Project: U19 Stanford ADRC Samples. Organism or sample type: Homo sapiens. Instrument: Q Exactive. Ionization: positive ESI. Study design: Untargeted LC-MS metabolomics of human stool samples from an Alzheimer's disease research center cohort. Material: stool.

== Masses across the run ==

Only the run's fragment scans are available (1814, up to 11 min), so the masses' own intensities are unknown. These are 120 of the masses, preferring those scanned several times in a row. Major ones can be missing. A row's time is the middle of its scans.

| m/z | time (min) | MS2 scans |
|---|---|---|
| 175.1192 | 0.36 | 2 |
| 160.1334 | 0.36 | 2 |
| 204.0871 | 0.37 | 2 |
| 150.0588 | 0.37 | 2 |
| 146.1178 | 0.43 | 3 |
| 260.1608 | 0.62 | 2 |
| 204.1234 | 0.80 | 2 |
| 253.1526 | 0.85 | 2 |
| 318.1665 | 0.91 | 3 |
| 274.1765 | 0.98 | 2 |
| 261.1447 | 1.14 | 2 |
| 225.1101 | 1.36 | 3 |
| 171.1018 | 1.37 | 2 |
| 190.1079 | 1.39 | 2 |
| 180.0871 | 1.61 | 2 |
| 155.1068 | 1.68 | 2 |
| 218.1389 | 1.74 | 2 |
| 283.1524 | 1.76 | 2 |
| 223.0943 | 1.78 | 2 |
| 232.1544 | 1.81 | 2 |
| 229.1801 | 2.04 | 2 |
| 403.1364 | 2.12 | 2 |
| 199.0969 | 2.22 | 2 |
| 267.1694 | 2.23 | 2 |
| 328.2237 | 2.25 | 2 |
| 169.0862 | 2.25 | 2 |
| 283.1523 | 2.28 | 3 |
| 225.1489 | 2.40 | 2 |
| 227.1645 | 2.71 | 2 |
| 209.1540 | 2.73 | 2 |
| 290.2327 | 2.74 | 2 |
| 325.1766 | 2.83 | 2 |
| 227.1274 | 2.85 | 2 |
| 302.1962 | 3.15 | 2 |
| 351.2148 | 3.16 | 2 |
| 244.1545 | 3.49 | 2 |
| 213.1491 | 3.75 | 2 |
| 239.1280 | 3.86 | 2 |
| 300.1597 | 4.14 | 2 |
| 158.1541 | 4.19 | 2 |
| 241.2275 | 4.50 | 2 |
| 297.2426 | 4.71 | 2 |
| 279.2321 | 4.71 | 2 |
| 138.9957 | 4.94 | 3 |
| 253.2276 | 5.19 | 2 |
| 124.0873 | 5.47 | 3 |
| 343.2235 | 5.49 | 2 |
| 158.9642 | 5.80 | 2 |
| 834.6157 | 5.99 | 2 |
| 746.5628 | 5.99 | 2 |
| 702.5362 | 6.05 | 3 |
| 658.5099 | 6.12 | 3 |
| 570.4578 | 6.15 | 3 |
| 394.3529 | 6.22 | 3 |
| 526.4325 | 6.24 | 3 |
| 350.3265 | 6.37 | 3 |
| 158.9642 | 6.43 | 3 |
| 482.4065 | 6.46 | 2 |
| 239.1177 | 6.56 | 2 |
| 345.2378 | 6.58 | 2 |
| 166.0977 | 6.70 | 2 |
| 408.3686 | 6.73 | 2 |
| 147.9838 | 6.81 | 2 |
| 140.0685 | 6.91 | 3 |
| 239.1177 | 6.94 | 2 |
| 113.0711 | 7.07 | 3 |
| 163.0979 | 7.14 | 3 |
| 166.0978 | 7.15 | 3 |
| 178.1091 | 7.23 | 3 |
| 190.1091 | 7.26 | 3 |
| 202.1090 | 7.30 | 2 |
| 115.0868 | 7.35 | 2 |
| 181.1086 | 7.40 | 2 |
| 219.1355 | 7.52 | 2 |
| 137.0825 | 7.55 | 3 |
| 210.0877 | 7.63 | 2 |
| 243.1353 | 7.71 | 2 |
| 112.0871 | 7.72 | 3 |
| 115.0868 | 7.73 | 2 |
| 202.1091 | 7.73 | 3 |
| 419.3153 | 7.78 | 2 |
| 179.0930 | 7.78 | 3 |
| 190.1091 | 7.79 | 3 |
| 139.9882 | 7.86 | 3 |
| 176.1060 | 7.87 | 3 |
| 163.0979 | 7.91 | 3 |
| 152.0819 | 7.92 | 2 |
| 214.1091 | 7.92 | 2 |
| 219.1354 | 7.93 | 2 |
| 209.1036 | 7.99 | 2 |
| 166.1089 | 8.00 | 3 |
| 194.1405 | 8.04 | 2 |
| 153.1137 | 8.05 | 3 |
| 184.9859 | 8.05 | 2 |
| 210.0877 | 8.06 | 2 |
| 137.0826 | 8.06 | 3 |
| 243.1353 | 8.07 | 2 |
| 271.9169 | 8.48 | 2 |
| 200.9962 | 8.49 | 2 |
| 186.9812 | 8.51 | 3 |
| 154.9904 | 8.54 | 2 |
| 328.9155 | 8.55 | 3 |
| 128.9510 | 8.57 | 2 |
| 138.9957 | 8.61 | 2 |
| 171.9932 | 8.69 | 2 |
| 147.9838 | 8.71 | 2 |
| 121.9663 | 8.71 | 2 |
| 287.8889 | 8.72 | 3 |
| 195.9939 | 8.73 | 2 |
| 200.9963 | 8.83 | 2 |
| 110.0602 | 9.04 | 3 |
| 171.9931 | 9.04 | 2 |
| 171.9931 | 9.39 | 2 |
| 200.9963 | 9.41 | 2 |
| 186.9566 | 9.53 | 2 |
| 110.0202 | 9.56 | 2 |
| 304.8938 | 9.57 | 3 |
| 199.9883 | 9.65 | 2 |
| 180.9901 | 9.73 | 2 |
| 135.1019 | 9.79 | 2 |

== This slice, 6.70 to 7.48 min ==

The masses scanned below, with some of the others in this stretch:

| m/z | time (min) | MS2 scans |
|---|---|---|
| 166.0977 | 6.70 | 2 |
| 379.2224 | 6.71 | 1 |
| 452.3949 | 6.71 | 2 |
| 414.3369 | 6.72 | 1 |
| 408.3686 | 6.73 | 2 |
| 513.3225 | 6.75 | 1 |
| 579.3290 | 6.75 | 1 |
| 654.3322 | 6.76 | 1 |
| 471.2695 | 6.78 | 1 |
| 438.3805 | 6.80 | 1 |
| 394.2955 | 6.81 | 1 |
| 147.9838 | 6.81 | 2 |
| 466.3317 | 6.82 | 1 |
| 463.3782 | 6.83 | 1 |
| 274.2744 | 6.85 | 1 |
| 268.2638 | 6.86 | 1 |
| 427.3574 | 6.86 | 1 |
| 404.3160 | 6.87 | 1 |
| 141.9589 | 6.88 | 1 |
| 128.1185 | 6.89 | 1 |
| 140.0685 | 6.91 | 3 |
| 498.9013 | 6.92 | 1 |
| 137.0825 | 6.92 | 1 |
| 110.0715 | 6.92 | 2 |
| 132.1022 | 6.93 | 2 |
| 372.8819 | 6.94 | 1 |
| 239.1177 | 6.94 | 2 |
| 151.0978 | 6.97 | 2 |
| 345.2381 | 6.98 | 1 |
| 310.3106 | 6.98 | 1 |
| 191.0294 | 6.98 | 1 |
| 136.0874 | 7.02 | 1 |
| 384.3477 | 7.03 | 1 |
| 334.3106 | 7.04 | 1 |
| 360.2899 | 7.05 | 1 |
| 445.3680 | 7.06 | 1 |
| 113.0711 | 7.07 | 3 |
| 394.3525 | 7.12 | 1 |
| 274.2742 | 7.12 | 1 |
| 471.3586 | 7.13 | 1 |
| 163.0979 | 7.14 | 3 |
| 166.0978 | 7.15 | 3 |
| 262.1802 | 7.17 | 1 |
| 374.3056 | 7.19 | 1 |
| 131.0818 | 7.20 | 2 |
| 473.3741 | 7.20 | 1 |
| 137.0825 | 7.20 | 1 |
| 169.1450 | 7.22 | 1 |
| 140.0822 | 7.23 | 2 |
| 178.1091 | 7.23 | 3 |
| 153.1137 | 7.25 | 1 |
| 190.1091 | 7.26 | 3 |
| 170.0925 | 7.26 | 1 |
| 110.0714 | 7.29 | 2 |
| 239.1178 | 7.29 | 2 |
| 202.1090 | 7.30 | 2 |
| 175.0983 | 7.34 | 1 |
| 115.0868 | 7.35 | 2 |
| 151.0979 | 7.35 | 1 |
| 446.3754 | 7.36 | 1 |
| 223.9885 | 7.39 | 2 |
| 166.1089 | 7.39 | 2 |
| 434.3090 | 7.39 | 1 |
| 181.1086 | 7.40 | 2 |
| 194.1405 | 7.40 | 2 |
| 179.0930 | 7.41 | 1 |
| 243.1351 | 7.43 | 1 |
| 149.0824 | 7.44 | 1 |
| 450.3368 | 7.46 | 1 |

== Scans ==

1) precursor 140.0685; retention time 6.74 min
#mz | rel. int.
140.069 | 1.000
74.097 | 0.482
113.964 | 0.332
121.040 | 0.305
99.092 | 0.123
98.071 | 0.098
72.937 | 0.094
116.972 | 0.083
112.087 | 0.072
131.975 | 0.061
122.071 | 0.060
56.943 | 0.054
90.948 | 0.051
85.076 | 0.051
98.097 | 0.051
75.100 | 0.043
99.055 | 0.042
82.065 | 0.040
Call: By mass alone: 99.055 C4H7N2O+, 98.071 C4H8N3+. No confident formula. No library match.

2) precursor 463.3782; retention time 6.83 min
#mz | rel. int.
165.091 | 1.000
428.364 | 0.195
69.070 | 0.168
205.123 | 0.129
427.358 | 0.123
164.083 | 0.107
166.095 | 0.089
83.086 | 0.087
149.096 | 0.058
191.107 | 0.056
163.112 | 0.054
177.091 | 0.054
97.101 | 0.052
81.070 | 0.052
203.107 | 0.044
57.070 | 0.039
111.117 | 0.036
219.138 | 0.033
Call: [M+H]+ of C29H50O4; a weak lead is Cc1c(C)c2c(c(C)c1O)CCC(C)(CCCC(C)CCCC(C)(O)CCCC(C)(C)O)O2 or something close to it. Estimated probability 0.51. Likely class: Prenol lipids.
Peak assignments: m/z 428.364 C29H48O2+•; m/z 427.358 C29H47O2+ loss of 2 H2O; m/z 205.123 C13H17O2+; m/z 203.107 C13H15O2+; m/z 191.107 C12H15O2+; m/z 177.091 C11H13O2+; m/z 165.091 C10H13O2+; m/z 164.083 C10H12O2+•; m/z 163.112 C11H15O+; m/z 149.096 C10H13O+; m/z 97.101 C7H13+; m/z 83.086 C6H11+; m/z 81.070 C6H9+; m/z 69.070 C5H9+
Structure candidates for C29H50O4 [M+H]+, most likely first: 15% Cc1c(C)c2c(c(C)c1O)CCC(C)(CCCC(C)CCCC(C)(O)CCCC(C)(C)O)O2; 5% Cc1c(C)c2c(c(C)c1O)CCC(C)(CCCC(C)CC(O)CC(C)CCCC(C)(C)O)O2; 80% other

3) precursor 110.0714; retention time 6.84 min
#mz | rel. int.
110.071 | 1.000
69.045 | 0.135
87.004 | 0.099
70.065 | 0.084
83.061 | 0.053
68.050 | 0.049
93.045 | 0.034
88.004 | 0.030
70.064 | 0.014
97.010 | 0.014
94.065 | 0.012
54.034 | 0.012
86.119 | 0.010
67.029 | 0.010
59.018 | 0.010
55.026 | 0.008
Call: Composition C5H8N3+; not identified further. Estimated probability 1.00.
Peak assignments: m/z 110.071 C5H8N3+ precursor; m/z 93.045 C5H5N2+ loss of NH3; m/z 83.061 C4H7N2+ loss of HCN; m/z 70.065 C4H8N+ loss of CN2; m/z 69.045 C3H5N2+ loss of C2H3N; m/z 68.050 C4H6N+ loss of CH2N2; m/z 67.029 C3H3N2+ loss of C2H5N; m/z 54.034 C3H4N+ loss of C2H4N2

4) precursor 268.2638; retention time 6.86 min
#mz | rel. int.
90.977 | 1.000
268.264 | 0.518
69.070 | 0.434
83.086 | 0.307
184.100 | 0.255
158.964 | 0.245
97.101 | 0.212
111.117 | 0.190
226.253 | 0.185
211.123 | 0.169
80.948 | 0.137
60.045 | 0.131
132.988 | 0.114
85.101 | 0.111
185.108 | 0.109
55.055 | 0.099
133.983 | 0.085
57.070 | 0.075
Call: Ion formula probably C17H34NO+.

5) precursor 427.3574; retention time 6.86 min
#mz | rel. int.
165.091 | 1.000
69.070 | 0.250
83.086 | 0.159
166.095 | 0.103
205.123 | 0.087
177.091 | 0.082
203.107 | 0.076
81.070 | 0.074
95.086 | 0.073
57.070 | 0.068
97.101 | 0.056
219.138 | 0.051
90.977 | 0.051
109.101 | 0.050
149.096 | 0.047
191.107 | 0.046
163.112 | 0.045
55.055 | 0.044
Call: Elutes with scan 2, and together they fit one molecule, C29H50O4, as [M+H]+ there and [M+H-2H2O]+ here. So this ion is probably C29H47O2+.
Peak assignments: m/z 219.138 C14H19O2+; m/z 205.123 C13H17O2+; m/z 203.107 C13H15O2+; m/z 191.107 C12H15O2+; m/z 177.091 C11H13O2+; m/z 165.091 C10H13O2+; m/z 163.112 C11H15O+; m/z 149.096 C10H13O+; m/z 109.101 C8H13+; m/z 97.101 C7H13+; m/z 95.086 C7H11+; m/z 83.086 C6H11+; m/z 81.070 C6H9+; m/z 69.070 C5H9+; m/z 57.070 C4H9+; m/z 55.055 C4H7+
Structure candidates for C29H46O2 [M+H]+, most likely first: 49% CC(C)=CCCC(C)=CCCC(C)CCCC1(C)CCc2c(C)c(O)c(C)c(C)c2O1; 51% other

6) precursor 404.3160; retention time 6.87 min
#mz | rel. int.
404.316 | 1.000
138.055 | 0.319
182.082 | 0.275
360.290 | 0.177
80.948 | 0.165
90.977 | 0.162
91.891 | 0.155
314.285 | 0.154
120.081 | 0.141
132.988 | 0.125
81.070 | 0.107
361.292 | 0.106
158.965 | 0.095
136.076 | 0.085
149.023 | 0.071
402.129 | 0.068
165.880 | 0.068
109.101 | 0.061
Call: Composition C25H42NO3+; not identified further. Estimated probability 0.91.
Peak assignments: m/z 404.316 C25H42NO3+ precursor; m/z 360.290 C23H38NO2+ loss of C2H4O; m/z 314.285 C22H36N+ loss of C3H6O3; m/z 182.082 C9H12NO3+; m/z 149.023 C8H5O3+; m/z 138.055 C7H8NO2+; m/z 136.076 C8H10NO+; m/z 120.081 C8H10N+; m/z 109.101 C8H13+; m/z 81.070 C6H9+

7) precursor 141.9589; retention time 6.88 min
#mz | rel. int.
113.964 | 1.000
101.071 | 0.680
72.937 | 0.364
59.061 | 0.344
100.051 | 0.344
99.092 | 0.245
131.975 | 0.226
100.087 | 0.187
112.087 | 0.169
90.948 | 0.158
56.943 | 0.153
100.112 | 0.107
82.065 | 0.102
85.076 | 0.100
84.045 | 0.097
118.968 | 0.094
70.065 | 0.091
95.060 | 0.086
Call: Probably not a sample metabolite as such: iron adduct ion, FeC3H4NO2+. Estimated probability 0.97.

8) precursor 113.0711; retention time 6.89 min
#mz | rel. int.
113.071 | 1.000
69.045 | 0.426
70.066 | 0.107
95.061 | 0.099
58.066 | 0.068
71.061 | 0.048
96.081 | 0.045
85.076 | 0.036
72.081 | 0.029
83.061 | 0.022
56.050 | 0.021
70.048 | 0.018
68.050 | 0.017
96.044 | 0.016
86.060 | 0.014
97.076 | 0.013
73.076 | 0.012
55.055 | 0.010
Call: Likely formula C5H8N2O ([M+H]+, ion C5H9N2O+). Estimated probability 0.85.
Peak assignments: m/z 113.071 C5H9N2O+ precursor; m/z 95.061 C5H7N2+ loss of H2O; m/z 85.076 C4H9N2+ loss of CO; m/z 83.061 C4H7N2+ loss of CH2O; m/z 71.061 C3H7N2+ loss of C2H2O; m/z 70.066 C4H8N+ loss of HNCO; m/z 69.045 C3H5N2+ loss of C2H4O; m/z 58.066 C3H8N+ loss of C2HNO; m/z 56.050 C3H6N+ loss of C2H3NO
Structure candidates for C5H8N2O [M+H]+, most likely first: 25% OCCn1ccnc1; 75% other

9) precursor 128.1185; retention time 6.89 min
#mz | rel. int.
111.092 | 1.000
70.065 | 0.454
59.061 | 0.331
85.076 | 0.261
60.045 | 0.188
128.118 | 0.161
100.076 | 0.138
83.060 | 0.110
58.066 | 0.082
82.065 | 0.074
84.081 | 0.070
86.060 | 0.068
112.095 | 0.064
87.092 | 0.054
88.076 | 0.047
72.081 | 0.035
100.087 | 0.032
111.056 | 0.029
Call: Composition C6H14N3+; not identified further. Estimated probability 1.00.
Peak assignments: m/z 128.118 C6H14N3+ precursor; m/z 111.092 C6H11N2+ loss of NH3; m/z 87.092 C4H11N2+ loss of C2H3N; m/z 85.076 C4H9N2+ loss of C2H5N; m/z 84.081 C5H10N+ loss of CH4N2; m/z 83.060 C4H7N2+ loss of C2H7N; m/z 82.065 C5H8N+ loss of CH6N2; m/z 70.065 C4H8N+ loss of C2H6N2; m/z 59.061 C2H7N2+ loss of C4H7N; m/z 58.066 C3H8N+ loss of C3H6N2
Structure candidates for C6H13N3 [M+H]+, most likely first: 10% 2-(2-methyl-4,5-dihydroimidazol-1-yl)ethanamine, CC1=NCCN1CCN; 90% other

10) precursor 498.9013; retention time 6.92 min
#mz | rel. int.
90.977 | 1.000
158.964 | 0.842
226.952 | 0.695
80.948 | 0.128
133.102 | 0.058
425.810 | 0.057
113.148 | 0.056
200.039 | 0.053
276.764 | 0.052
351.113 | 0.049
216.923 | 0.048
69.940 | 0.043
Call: Likely salt cluster ion. Estimated probability 0.96.

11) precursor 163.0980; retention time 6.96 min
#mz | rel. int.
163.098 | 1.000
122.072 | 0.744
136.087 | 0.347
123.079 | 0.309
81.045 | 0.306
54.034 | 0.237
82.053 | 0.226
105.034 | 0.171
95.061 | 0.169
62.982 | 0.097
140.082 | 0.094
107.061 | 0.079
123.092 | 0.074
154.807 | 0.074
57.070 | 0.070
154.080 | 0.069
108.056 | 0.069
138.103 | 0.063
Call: Composition C8H11N4+; not identified further. Estimated probability 1.00.
Peak assignments: m/z 163.098 C8H11N4+ precursor; m/z 136.087 C7H10N3+ loss of HCN; m/z 123.092 C7H11N2+ loss of CN2; m/z 123.079 C6H9N3+•; m/z 122.072 C6H8N3+ loss of C2H3N; m/z 108.056 C5H6N3+ loss of C3H5N; m/z 107.061 C6H7N2+ loss of C2H4N2; m/z 95.061 C5H7N2+ loss of C3H4N2; m/z 81.045 C4H5N2+ loss of C4H6N2; m/z 57.070 C4H9+; m/z 54.034 C3H4N+

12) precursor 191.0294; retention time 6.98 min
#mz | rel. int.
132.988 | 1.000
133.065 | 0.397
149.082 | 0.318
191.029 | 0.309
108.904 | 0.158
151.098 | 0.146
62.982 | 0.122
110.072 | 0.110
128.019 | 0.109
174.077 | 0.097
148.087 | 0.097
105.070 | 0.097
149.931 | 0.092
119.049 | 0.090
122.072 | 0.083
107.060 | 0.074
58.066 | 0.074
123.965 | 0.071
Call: No confident formula. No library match.

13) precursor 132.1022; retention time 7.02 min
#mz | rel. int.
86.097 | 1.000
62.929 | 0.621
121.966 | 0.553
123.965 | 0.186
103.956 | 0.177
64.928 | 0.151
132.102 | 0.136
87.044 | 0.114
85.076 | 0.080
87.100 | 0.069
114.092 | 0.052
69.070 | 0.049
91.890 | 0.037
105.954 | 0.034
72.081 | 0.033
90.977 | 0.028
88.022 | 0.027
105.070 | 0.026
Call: Likely formula C6H13NO2 ([M+H]+, ion C6H14NO2+). Some main peaks are unassigned, so the spectrum may be mixed.

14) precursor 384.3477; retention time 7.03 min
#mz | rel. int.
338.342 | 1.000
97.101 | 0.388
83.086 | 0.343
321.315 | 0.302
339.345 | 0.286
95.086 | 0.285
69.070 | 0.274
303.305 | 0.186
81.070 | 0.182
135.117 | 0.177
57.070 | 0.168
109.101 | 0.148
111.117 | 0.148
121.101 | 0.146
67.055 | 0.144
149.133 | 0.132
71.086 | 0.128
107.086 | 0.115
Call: Likely formula C23H45NO3 ([M+H]+, ion C23H46NO3+). Estimated probability 0.94.
Peak assignments: m/z 338.342 C22H44NO+ loss of CH2O2; m/z 321.315 C22H41O+ loss of CH5NO2; m/z 303.305 C22H39+; m/z 149.133 C11H17+; m/z 135.117 C10H15+; m/z 121.101 C9H13+; m/z 111.117 C8H15+; m/z 109.101 C8H13+; m/z 107.086 C8H11+; m/z 97.101 C7H13+; m/z 95.086 C7H11+; m/z 83.086 C6H11+; m/z 81.070 C6H9+; m/z 71.086 C5H11+; m/z 69.070 C5H9+; m/z 67.055 C5H7+; m/z 57.070 C4H9+
Structure candidates for C23H45NO3 [M+H]+, most likely first: 14% 23-amino-23-oxotricosanoic acid, NC(=O)CCCCCCCCCCCCCCCCCCCCCC(=O)O; 86% other

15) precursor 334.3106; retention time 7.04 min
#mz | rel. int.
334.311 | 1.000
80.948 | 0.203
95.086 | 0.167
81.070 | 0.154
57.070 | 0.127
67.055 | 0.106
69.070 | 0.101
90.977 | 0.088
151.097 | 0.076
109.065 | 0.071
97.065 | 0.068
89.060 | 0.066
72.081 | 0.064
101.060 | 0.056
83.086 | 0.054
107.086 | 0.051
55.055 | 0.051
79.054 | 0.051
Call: Composition C22H40NO+; not identified further. Estimated probability 1.00.
Peak assignments: m/z 334.311 C22H40NO+ precursor; m/z 109.065 C7H9O+; m/z 107.086 C8H11+; m/z 97.065 C6H9O+; m/z 95.086 C7H11+; m/z 83.086 C6H11+; m/z 81.070 C6H9+; m/z 79.054 C6H7+; m/z 72.081 C4H10N+; m/z 69.070 C5H9+; m/z 67.055 C5H7+; m/z 57.070 C4H9+; m/z 55.055 C4H7+

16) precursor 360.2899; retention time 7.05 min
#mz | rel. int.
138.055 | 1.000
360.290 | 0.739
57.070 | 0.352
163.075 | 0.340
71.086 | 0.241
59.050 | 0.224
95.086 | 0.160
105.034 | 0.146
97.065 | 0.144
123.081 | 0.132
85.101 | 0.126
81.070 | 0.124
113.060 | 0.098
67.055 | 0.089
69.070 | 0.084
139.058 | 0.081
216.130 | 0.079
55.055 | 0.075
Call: Ion formula probably C23H38NO2+. Estimated probability 0.83.
Peak assignments: m/z 360.290 C23H38NO2+ precursor; m/z 163.075 C10H11O2+; m/z 138.055 C7H8NO2+; m/z 123.081 C8H11O+; m/z 113.060 C6H9O2+; m/z 105.034 C7H5O+; m/z 97.065 C6H9O+; m/z 95.086 C7H11+; m/z 85.101 C6H13+; m/z 81.070 C6H9+; m/z 71.086 C5H11+; m/z 69.070 C5H9+; m/z 67.055 C5H7+; m/z 59.050 C3H7O+; m/z 57.070 C4H9+; m/z 55.055 C4H7+

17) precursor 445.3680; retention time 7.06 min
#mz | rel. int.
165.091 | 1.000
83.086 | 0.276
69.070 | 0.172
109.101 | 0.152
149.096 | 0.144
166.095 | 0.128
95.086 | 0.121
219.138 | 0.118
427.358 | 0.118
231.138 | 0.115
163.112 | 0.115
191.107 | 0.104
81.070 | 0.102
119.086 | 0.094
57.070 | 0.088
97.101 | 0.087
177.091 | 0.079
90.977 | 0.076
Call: Composition C29H49O3+; not identified further. Estimated probability 1.00. Likely class: Prenol lipids.
Peak assignments: m/z 427.358 C29H47O2+ loss of H2O; m/z 231.138 C15H19O2+; m/z 219.138 C14H19O2+; m/z 191.107 C12H15O2+; m/z 177.091 C11H13O2+; m/z 165.091 C10H13O2+; m/z 163.112 C11H15O+; m/z 149.096 C10H13O+; m/z 119.086 C9H11+; m/z 109.101 C8H13+; m/z 97.101 C7H13+; m/z 95.086 C7H11+; m/z 83.086 C6H11+; m/z 81.070 C6H9+; m/z 69.070 C5H9+; m/z 57.070 C4H9+

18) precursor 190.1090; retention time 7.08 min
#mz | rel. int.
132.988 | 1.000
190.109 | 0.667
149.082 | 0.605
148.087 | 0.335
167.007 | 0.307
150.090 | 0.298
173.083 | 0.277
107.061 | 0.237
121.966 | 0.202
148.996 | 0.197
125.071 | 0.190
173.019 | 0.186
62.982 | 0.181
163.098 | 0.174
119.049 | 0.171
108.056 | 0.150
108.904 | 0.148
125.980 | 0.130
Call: Composition C9H12N5+; not identified further. This scan alone may not settle the call.

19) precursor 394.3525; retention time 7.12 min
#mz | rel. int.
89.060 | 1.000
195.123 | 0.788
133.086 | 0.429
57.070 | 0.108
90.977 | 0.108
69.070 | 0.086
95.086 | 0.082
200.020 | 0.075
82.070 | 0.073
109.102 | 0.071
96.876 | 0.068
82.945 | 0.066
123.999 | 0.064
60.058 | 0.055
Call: Likely formula C21H44O5 ([M+NH4]+, ion C21H48NO5+). Estimated probability 0.94. Likely class: Organooxygen compounds.
Peak assignments: m/z 195.123 C8H19O5+; m/z 109.102 C8H13+; m/z 95.086 C7H11+; m/z 69.070 C5H9+; m/z 57.070 C4H9+
Structure candidates for C21H44O5 [M+NH4]+, most likely first: 13% 2-[2-[2-(2-tridecoxyethoxy)ethoxy]ethoxy]ethanol, CCCCCCCCCCCCCOCCOCCOCCOCCO; 6% 2-[2-[2-(2-tridecan-7-yloxyethoxy)ethoxy]ethoxy]ethanol, CCCCCCC(CCCCCC)OCCOCCOCCOCCO; 4% CCCCCCCCCCCC(C)OCCOCCOCCOCCO (in silico); 77% other

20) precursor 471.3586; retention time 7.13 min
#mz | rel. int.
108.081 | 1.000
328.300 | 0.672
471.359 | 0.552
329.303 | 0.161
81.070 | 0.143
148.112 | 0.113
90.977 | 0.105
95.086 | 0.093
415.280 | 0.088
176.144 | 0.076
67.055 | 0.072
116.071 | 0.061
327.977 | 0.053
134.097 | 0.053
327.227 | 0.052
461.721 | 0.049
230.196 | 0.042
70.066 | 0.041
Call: Ion formula probably C29H47N2O3+. Estimated probability 0.86.
Peak assignments: m/z 471.359 C29H47N2O3+ precursor; m/z 328.300 C23H38N+; m/z 176.144 C12H18N+; m/z 148.112 C10H14N+; m/z 134.097 C9H12N+; m/z 116.071 C5H10NO2+; m/z 108.081 C7H10N+; m/z 95.086 C7H11+; m/z 81.070 C6H9+; m/z 70.066 C4H8N+; m/z 67.055 C5H7+

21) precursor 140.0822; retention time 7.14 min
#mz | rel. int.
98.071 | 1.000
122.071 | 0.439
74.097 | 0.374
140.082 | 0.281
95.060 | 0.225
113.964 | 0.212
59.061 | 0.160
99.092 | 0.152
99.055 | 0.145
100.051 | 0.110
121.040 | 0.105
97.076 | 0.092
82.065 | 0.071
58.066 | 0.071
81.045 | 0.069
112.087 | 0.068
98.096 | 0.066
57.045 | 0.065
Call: Likely formula C6H9N3O ([M+H]+, ion C6H10N3O+). Estimated probability 0.90.
Peak assignments: m/z 140.082 C6H10N3O+ precursor; m/z 122.071 C6H8N3+ loss of H2O; m/z 112.087 C5H10N3+ loss of CO; m/z 100.051 C3H6N3O+ loss of C3H4; m/z 99.055 C4H7N2O+ loss of C2H3N; m/z 98.071 C4H8N3+ loss of C2H2O; m/z 97.076 C5H9N2+ loss of HNCO; m/z 95.060 C5H7N2+ loss of CH3NO; m/z 82.065 C5H8N+ loss of CH2N2O; m/z 81.045 C4H5N2+ loss of C2H5NO; m/z 59.061 C2H7N2+ loss of C4H3NO; m/z 58.066 C3H8N+ loss of C3H2N2O; m/z 57.045 C2H5N2+ loss of C4H5NO

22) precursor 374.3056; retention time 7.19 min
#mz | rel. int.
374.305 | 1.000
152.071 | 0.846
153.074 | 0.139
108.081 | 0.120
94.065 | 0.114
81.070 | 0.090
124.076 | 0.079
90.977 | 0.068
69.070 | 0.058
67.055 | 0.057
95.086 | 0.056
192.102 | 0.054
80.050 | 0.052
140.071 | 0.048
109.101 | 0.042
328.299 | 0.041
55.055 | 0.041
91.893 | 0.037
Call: Composition C24H40NO2+; not identified further. Estimated probability 0.95.
Peak assignments: m/z 374.305 C24H40NO2+ precursor; m/z 328.299 C23H38N+ loss of CH2O2; m/z 192.102 C11H14NO2+; m/z 152.071 C8H10NO2+; m/z 140.071 C7H10NO2+; m/z 124.076 C7H10NO+; m/z 109.101 C8H13+; m/z 108.081 C7H10N+; m/z 95.086 C7H11+; m/z 94.065 C6H8N+; m/z 81.070 C6H9+; m/z 80.050 C5H6N+; m/z 69.070 C5H9+; m/z 67.055 C5H7+; m/z 55.055 C4H7+

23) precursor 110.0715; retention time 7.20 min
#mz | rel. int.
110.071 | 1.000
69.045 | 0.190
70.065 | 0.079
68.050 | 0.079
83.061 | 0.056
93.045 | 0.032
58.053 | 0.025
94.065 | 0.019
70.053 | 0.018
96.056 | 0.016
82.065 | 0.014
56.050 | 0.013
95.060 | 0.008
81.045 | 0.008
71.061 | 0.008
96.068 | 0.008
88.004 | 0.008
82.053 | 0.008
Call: Composition C5H8N3+; not identified further. Estimated probability 1.00.
Peak assignments: m/z 110.071 C5H8N3+ precursor; m/z 96.056 C4H6N3+ loss of CH2; m/z 93.045 C5H5N2+ loss of NH3; m/z 83.061 C4H7N2+ loss of HCN; m/z 81.045 C4H5N2+ loss of CH3N; m/z 71.061 C3H7N2+ loss of C2HN; m/z 70.065 C4H8N+ loss of CN2; m/z 69.045 C3H5N2+ loss of C2H3N; m/z 68.050 C4H6N+ loss of CH2N2; m/z 56.050 C3H6N+ loss of C2H2N2

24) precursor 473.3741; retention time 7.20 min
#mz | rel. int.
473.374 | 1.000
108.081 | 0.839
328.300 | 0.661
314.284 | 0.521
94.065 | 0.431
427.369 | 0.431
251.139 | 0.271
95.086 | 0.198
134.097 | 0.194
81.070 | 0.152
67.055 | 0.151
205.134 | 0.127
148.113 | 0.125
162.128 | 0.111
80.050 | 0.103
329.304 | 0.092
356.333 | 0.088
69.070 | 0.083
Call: Composition C29H49N2O3+; not identified further. Estimated probability 0.90.
Peak assignments: m/z 473.374 C29H49N2O3+ precursor; m/z 427.369 C28H47N2O+ loss of CH2O2; m/z 356.333 C25H42N+; m/z 328.300 C23H38N+; m/z 314.284 C22H36N+; m/z 251.139 C13H19N2O3+; m/z 205.134 C12H17N2O+; m/z 162.128 C11H16N+; m/z 148.113 C10H14N+; m/z 134.097 C9H12N+; m/z 108.081 C7H10N+; m/z 95.086 C7H11+; m/z 94.065 C6H8N+; m/z 81.070 C6H9+; m/z 80.050 C5H6N+; m/z 69.070 C5H9+; m/z 67.055 C5H7+

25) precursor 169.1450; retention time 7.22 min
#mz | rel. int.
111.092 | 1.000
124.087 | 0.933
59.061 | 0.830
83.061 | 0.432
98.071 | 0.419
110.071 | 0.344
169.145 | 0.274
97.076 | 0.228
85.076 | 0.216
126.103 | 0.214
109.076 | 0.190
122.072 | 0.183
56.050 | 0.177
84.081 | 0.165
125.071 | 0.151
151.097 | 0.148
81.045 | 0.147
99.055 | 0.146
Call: Composition C8H17N4+; not identified further. Estimated probability 0.99.
Peak assignments: m/z 169.145 C8H17N4+ precursor; m/z 126.103 C6H12N3+ loss of C2H5N; m/z 124.087 C6H10N3+ loss of C2H7N; m/z 111.092 C6H11N2+ loss of C2H6N2; m/z 110.071 C5H8N3+ loss of C3H9N; m/z 109.076 C6H9N2+ loss of C2H8N2; m/z 98.071 C4H8N3+ loss of C4H9N; m/z 97.076 C5H9N2+ loss of C3H8N2; m/z 85.076 C4H9N2+ loss of C4H8N2; m/z 84.081 C5H10N+ loss of C3H7N3; m/z 83.061 C4H7N2+ loss of C4H10N2; m/z 81.045 C4H5N2+ loss of C4H12N2; m/z 59.061 C2H7N2+; m/z 56.050 C3H6N+

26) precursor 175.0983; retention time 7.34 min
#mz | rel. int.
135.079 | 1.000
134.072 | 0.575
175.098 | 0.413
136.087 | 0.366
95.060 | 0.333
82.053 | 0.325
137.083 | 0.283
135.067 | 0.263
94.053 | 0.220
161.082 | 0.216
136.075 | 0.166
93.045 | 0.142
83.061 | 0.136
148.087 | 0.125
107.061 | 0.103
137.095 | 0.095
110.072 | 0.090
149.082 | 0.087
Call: Composition C9H11N4+; not identified further. Estimated probability 0.94.
Peak assignments: m/z 175.098 C9H11N4+ precursor; m/z 161.082 C8H9N4+ loss of CH2; m/z 149.082 C7H9N4+ loss of C2H2; m/z 148.087 C8H10N3+ loss of HCN; m/z 137.083 C6H9N4+ loss of C3H2; m/z 136.087 C7H10N3+ loss of C2HN; m/z 135.079 C7H9N3+•; m/z 135.067 C6H7N4+ loss of C3H4; m/z 134.072 C7H8N3+ loss of C2H3N; m/z 110.072 C5H8N3+ loss of C4H3N; m/z 107.061 C6H7N2+ loss of C3H4N2; m/z 95.060 C5H7N2+ loss of C4H4N2; m/z 94.053 C5H6N2+•; m/z 93.045 C5H5N2+ loss of C4H6N2; m/z 83.061 C4H7N2+ loss of C5H4N2

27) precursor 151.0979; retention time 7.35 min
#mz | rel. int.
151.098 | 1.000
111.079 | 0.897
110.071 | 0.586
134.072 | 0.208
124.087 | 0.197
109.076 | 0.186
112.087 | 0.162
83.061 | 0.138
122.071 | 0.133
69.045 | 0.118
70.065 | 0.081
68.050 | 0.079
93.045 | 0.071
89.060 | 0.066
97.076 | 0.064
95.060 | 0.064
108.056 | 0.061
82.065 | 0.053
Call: Composition C7H11N4+; not identified further. Estimated probability 0.99.
Peak assignments: m/z 151.098 C7H11N4+ precursor; m/z 134.072 C7H8N3+ loss of NH3; m/z 124.087 C6H10N3+ loss of HCN; m/z 122.071 C6H8N3+ loss of CH3N; m/z 112.087 C5H10N3+ loss of C2HN; m/z 110.071 C5H8N3+ loss of C2H3N; m/z 109.076 C6H9N2+ loss of CH2N2; m/z 108.056 C5H6N3+ loss of C2H5N; m/z 97.076 C5H9N2+ loss of C2H2N2; m/z 95.060 C5H7N2+ loss of C2H4N2; m/z 93.045 C5H5N2+ loss of C2H6N2; m/z 83.061 C4H7N2+ loss of C3H4N2; m/z 82.065 C5H8N+ loss of C2H3N3; m/z 70.065 C4H8N+ loss of C3H3N3; m/z 69.045 C3H5N2+ loss of C4H6N2; m/z 68.050 C4H6N+ loss of C3H5N3

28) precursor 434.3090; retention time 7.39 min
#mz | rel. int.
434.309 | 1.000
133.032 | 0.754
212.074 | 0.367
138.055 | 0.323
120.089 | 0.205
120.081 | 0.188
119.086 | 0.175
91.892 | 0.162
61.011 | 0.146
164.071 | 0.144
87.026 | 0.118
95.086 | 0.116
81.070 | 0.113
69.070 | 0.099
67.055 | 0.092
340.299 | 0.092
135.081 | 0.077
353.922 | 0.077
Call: By mass alone: 138.055 C7H8NO2+, 135.081 C9H11O+, 120.081 C8H10N+, 119.086 C9H11+, 95.086 C7H11+, 81.070 C6H9+, 69.070 C5H9+, 67.055 C5H7+. Commonly read as 120.081 (phenylalanine immonium), though other structures fit. Candidate ion formulas, none certain: C26H44NO2S+, score 0.45. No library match.

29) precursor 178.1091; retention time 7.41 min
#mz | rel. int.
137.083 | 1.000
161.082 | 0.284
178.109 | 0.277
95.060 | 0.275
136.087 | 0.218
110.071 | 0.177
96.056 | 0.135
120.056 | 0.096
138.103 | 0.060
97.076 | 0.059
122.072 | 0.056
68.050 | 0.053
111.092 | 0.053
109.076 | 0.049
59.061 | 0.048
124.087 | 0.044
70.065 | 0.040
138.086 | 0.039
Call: Composition C8H12N5+; not identified further. Estimated probability 1.00.
Peak assignments: m/z 178.109 C8H12N5+ precursor; m/z 161.082 C8H9N4+ loss of NH3; m/z 138.103 C7H12N3+ loss of CN2; m/z 137.083 C6H9N4+ loss of C2H3N; m/z 136.087 C7H10N3+ loss of CH2N2; m/z 124.087 C6H10N3+ loss of C2H2N2; m/z 122.072 C6H8N3+ loss of C2H4N2; m/z 120.056 C6H6N3+ loss of C2H6N2; m/z 111.092 C6H11N2+ loss of C2HN3; m/z 110.071 C5H8N3+ loss of C3H4N2; m/z 109.076 C6H9N2+ loss of C2H3N3; m/z 97.076 C5H9N2+ loss of C3H3N3; m/z 96.056 C4H6N3+ loss of C4H6N2; m/z 95.060 C5H7N2+ loss of C3H5N3; m/z 70.065 C4H8N+; m/z 68.050 C4H6N+; m/z 59.061 C2H7N2+

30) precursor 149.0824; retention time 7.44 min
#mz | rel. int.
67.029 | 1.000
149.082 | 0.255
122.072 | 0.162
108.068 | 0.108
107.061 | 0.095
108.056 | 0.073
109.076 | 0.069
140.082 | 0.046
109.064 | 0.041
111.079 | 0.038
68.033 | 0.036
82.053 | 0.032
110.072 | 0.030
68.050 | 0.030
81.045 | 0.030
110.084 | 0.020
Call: Composition C7H9N4+; not identified further. Estimated probability 1.00.
Peak assignments: m/z 149.082 C7H9N4+ precursor; m/z 122.072 C6H8N3+ loss of HCN; m/z 109.076 C6H9N2+ loss of CN2; m/z 108.068 C6H8N2+•; m/z 108.056 C5H6N3+ loss of C2H3N; m/z 107.061 C6H7N2+ loss of CH2N2; m/z 67.029 C3H3N2+ loss of C4H6N2

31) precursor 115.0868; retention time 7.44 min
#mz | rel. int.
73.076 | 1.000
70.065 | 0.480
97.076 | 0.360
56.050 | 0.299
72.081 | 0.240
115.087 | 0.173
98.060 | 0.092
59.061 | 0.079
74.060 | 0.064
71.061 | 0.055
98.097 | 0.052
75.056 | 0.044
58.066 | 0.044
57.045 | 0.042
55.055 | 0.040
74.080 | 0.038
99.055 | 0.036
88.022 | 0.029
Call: Likely formula C5H10N2O ([M+H]+, ion C5H11N2O+). Estimated probability 0.89.
Peak assignments: m/z 115.087 C5H11N2O+ precursor; m/z 98.060 C5H8NO+ loss of NH3; m/z 97.076 C5H9N2+ loss of H2O; m/z 75.056 C2H7N2O+ loss of C3H4; m/z 74.060 C3H8NO+ loss of C2H3N; m/z 73.076 C3H9N2+ loss of C2H2O; m/z 72.081 C4H10N+ loss of HNCO; m/z 71.061 C3H7N2+ loss of C2H4O; m/z 70.065 C4H8N+ loss of CH3NO; m/z 59.061 C2H7N2+ loss of C3H4O; m/z 58.066 C3H8N+ loss of C2H3NO; m/z 57.045 C2H5N2+ loss of C3H6O; m/z 56.050 C3H6N+ loss of C2H5NO; m/z 55.055 C4H7+ loss of CH4N2O

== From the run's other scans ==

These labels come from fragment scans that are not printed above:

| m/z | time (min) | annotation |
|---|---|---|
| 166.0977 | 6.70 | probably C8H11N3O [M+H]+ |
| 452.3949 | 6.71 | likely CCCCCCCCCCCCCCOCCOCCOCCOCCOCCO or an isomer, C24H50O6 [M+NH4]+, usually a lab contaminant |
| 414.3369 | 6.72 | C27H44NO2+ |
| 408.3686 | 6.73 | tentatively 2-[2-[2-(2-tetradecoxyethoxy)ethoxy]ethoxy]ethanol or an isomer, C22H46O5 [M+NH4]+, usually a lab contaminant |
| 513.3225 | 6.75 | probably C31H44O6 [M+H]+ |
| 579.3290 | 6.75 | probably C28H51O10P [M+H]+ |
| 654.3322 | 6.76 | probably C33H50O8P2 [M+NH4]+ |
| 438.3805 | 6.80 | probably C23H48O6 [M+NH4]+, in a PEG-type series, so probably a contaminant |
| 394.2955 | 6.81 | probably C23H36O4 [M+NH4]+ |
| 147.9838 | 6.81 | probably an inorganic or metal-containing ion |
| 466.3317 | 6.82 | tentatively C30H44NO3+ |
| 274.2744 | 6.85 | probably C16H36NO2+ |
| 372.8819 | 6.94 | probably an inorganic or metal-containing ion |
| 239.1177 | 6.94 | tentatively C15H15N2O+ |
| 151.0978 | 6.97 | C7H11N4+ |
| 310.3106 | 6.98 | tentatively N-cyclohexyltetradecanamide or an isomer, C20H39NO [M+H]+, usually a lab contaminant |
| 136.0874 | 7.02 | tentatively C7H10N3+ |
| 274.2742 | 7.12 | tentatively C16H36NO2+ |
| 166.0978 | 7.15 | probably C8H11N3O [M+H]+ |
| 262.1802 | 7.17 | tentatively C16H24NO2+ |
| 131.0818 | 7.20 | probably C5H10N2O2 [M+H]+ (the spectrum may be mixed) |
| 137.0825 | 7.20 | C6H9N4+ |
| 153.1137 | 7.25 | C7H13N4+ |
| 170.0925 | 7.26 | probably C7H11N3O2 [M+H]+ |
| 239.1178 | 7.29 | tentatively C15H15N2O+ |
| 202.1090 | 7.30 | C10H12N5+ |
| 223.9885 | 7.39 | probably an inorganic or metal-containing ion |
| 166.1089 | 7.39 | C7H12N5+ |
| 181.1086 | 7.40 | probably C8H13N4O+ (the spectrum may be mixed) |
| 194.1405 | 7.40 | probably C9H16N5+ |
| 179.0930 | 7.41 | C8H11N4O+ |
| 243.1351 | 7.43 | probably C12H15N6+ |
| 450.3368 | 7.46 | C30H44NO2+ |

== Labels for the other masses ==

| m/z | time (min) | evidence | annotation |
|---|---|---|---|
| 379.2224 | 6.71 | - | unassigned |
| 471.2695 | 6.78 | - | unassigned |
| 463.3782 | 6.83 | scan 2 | tentatively Cc1c(C)c2c(c(C)c1O)CCC(C)(CCCC(C)CCCC(C)(O)CCCC(C)(C)O)O2 or an isomer, C29H50O4 [M+H]+ |
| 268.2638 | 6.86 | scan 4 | tentatively C17H34NO+ |
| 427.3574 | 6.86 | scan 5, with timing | probably [M+H-2H2O]+ of the molecule that gives 463.3782 (C29H50O4) |
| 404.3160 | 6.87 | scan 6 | C25H42NO3+ |
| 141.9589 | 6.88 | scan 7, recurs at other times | probably an iron adduct ion (perhaps background, or a peak's tail) |
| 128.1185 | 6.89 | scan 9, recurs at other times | C6H14N3+ (perhaps background, or a peak's tail) |
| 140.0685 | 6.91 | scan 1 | unassigned |
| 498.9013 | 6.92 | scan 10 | probably a salt cluster ion |
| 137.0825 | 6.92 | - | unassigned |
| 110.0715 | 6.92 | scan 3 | C5H8N3+ |
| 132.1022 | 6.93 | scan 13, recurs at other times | probably C6H13NO2 [M+H]+ (the spectrum may be mixed) (perhaps background, or a peak's tail) |
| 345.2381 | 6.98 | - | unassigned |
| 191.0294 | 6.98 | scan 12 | unassigned |
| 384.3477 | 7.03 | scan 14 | probably C23H45NO3 [M+H]+ |
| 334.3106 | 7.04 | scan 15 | C22H40NO+ |
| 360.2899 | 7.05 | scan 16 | tentatively C23H38NO2+ |
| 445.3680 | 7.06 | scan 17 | C29H49O3+ |
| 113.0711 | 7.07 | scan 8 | probably C5H8N2O [M+H]+ |
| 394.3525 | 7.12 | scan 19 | probably C21H44O5 [M+NH4]+ |
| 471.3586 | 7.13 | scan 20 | tentatively C29H47N2O3+ |
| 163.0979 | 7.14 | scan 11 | C8H11N4+ |
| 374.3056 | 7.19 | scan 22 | C24H40NO2+ |
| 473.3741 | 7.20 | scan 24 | C29H49N2O3+ |
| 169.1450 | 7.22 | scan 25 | C8H17N4+ |
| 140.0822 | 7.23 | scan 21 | probably C6H9N3O [M+H]+ |
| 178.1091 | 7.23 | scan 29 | C8H12N5+ |
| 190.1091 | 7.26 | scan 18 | probably C9H12N5+ |
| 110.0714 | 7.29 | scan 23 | C5H8N3+ |
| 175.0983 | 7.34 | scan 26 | C9H11N4+ |
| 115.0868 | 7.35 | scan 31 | probably C5H10N2O [M+H]+ |
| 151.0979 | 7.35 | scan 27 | C7H11N4+ |
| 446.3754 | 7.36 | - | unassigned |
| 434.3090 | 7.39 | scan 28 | unassigned |
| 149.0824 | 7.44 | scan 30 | C7H9N4+ |

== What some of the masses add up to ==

- At 6.83 min, 2 masses probably come from one molecule, tentatively Cc1c(C)c2c(c(C)c1O)CCC(C)(CCCC(C)CCCC(C)(O)CCCC(C)(C)O)O2 or an isomer (C29H50O4): 463.3782 [M+H]+ and 427.3574 [M+H-2H2O]+.